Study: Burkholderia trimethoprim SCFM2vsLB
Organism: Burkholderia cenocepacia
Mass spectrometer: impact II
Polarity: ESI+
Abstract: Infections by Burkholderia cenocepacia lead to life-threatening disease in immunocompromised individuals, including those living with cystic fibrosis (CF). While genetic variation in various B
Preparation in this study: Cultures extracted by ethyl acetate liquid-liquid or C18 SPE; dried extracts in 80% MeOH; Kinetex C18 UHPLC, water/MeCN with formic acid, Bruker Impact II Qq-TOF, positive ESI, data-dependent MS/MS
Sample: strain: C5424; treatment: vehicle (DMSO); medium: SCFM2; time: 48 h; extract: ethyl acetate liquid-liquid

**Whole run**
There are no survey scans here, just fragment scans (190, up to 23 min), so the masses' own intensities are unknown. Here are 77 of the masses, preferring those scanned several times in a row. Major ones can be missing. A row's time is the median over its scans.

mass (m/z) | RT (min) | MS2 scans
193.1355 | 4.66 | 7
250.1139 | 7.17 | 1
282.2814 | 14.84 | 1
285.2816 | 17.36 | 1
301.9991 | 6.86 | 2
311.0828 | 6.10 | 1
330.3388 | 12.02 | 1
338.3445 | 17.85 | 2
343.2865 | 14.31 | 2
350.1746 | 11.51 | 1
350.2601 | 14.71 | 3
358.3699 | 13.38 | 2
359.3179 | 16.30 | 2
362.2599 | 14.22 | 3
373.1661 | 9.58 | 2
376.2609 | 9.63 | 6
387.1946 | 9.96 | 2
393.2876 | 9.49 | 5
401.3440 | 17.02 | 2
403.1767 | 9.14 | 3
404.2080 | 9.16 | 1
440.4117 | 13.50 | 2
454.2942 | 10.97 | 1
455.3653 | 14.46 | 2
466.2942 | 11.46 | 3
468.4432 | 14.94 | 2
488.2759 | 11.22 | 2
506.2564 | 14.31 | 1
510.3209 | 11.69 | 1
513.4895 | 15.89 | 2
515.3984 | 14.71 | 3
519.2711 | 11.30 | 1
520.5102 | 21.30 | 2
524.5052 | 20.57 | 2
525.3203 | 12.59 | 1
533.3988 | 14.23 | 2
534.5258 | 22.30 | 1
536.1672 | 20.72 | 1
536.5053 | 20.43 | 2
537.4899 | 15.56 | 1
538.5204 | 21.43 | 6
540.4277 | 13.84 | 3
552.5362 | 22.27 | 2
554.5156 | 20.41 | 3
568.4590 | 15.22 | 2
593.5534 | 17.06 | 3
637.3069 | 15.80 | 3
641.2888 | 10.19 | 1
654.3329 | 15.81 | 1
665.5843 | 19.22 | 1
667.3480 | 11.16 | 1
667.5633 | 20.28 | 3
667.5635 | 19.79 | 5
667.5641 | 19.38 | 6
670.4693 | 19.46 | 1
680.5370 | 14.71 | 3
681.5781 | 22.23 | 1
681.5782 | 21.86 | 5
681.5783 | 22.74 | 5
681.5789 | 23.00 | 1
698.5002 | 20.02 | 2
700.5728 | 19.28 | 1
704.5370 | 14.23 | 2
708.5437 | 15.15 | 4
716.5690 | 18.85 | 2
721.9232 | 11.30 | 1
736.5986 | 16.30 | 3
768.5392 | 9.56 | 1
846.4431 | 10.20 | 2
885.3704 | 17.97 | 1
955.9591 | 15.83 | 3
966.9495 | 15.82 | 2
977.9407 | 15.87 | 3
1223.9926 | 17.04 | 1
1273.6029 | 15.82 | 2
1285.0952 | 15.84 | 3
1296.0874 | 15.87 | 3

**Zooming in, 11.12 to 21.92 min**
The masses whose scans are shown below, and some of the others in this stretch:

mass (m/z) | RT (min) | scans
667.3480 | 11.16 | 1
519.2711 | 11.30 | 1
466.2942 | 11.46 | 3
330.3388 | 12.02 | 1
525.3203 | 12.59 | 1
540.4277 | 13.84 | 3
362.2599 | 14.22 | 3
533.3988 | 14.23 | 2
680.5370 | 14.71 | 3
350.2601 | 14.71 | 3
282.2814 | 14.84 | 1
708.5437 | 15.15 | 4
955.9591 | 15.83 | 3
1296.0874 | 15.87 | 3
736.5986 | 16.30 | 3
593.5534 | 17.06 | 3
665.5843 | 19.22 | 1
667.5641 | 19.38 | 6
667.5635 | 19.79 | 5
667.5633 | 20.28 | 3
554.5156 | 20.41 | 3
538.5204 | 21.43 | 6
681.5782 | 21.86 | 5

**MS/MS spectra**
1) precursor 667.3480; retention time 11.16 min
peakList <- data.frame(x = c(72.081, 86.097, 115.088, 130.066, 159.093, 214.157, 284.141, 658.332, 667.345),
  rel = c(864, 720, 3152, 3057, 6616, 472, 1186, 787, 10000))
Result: Fragments with one fitting formula: 115.088 C5H11N2O+, 86.097 C5H12N+, 72.081 C4H10N+.

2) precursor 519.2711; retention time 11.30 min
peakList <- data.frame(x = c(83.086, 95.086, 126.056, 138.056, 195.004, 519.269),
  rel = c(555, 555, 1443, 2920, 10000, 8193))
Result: Fragments with one fitting formula: 95.086 C7H11+, 83.086 C6H11+.

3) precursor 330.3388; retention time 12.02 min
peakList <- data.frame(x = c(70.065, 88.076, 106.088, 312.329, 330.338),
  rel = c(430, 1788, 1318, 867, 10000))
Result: Tentative composition C20H44NO2+.
Chance of each structure for C20H43NO2 [M+H]+:
- 2-[hexadecyl(2-hydroxyethyl)amino]ethanol, CCCCCCCCCCCCCCCCN(CCO)CCO 0.12
- other 0.88
Annotated peaks:
- 70.065 C4H8N+
- 88.076 C4H10NO+
- 106.088 C4H12NO2+
- 312.329 C20H42NO+ (loss of H2O)
- 330.338 C20H44NO2+ (precursor)

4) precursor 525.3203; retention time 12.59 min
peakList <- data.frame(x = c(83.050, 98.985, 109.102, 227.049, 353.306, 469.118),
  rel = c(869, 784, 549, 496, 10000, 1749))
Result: Formula candidates: C25H50O9P+, score 0.22. Fragments with one fitting formula: 109.102 C8H13+.

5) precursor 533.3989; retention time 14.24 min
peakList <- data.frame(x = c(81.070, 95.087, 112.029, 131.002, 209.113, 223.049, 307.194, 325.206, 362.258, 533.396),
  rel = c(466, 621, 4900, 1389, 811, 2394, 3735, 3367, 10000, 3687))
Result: Formula candidates: C28H57N2O5S+, score 0.13. Fragments with one fitting formula: 95.087 C7H11+.

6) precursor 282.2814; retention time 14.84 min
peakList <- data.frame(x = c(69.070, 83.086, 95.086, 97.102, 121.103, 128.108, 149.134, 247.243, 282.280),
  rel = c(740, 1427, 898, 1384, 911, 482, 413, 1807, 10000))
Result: A weak lead: FA 18:1 amide, C18H35NO, [M+H]+.
Annotated peaks:
- 69.070 C5H9+
- 83.086 C6H11+ (loss of C12H25NO)
- 95.086 C7H11+ (loss of C11H25NO)
- 97.102 C7H13+ (loss of C11H23NO)
- 121.103 C9H13+
- 128.108 C7H14NO+ (loss of C11H22)
- 149.134 C11H17+
- 247.243 C18H31+ (loss of H2O + NH3)
- 282.280 C18H36NO+ (precursor)

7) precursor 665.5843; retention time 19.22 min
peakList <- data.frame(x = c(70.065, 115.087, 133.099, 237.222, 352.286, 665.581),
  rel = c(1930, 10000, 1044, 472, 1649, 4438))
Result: Ion C40H77N2O5+, likely [M+H]+ of C40H76N2O5; structure open.
Chance of each structure for C40H76N2O5 [M+H]+:
- CCCCCCCCCC=CCCCCCCCC(=O)OC(CCCCCCCC)CCCCCCC(=O)NC(CCCN)C(=O)O 0.11
- CCCCCCCCCCCCCC(CC(=O)NC(CCCN)C(=O)O)OC(=O)CCCCCCCCCC1CC1CCCCCC 0.10
- CCCCCCC=CCCCCCCCC(=O)OC(CCCCCCCCCC)CCCCCCCC(=O)NC(CCCN)C(=O)O 0.08
- CCCCCCCCC=CCCCC(CCCCCCCC(=O)NC(CCCN)C(=O)O)OC(=O)CCCCCCCCCCCC 0.03
- other 0.68
Annotated peaks:
- 70.065 C4H8N+
- 115.087 C5H11N2O+
- 133.099 C5H13N2O2+
- 237.222 C16H29O+
- 352.286 C21H38NO3+
- 665.581 C40H77N2O5+ (precursor)

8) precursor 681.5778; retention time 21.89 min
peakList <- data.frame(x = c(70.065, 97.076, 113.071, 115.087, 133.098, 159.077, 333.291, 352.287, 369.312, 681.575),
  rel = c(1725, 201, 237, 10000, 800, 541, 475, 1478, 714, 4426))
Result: Tentatively CCCCCCCCCCCCCC(CC(=O)NC(CCCN)C(=O)O)OC(=O)CC(O)CCCCCCCC1CC1CCCCCC or a related isomer (C40H76N2O6, [M+H]+). Class: Carboxylic acids and derivatives.
Annotated peaks:
- 70.065 C4H8N+
- 115.087 C5H11N2O+
- 133.098 C5H13N2O2+
- 159.077 C6H11N2O3+
- 333.291 C21H37N2O+
- 352.287 C21H38NO3+
- 681.575 C40H77N2O6+ (precursor)

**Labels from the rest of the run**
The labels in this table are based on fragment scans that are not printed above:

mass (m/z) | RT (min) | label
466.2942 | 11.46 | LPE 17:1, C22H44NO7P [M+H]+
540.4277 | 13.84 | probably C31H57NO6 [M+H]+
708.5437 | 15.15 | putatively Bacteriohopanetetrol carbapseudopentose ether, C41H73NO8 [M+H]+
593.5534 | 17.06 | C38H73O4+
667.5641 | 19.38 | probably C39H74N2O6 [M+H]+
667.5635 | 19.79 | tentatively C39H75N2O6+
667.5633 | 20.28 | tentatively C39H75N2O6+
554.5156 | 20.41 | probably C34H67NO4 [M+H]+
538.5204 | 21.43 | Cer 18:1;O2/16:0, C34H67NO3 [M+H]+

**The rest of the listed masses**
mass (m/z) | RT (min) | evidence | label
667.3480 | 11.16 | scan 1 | unassigned
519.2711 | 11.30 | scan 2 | unassigned
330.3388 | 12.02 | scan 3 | tentatively C20H44NO2+
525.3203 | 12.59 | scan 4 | unassigned
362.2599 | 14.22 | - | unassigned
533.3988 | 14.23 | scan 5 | unassigned
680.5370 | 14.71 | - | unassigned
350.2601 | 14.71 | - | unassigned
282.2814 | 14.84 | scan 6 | tentatively FA 18:1 amide, C18H35NO [M+H]+, usually a lab contaminant
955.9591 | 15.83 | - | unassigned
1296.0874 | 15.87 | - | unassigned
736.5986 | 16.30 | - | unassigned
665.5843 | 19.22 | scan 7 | probably C40H76N2O5 [M+H]+
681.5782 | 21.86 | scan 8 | tentatively CCCCCCCCCCCCCC(CC(=O)NC(CCCN)C(=O)O)OC(=O)CC(O)CCCCCCCC1CC1CCCCCC or an isomer, C40H76N2O6 [M+H]+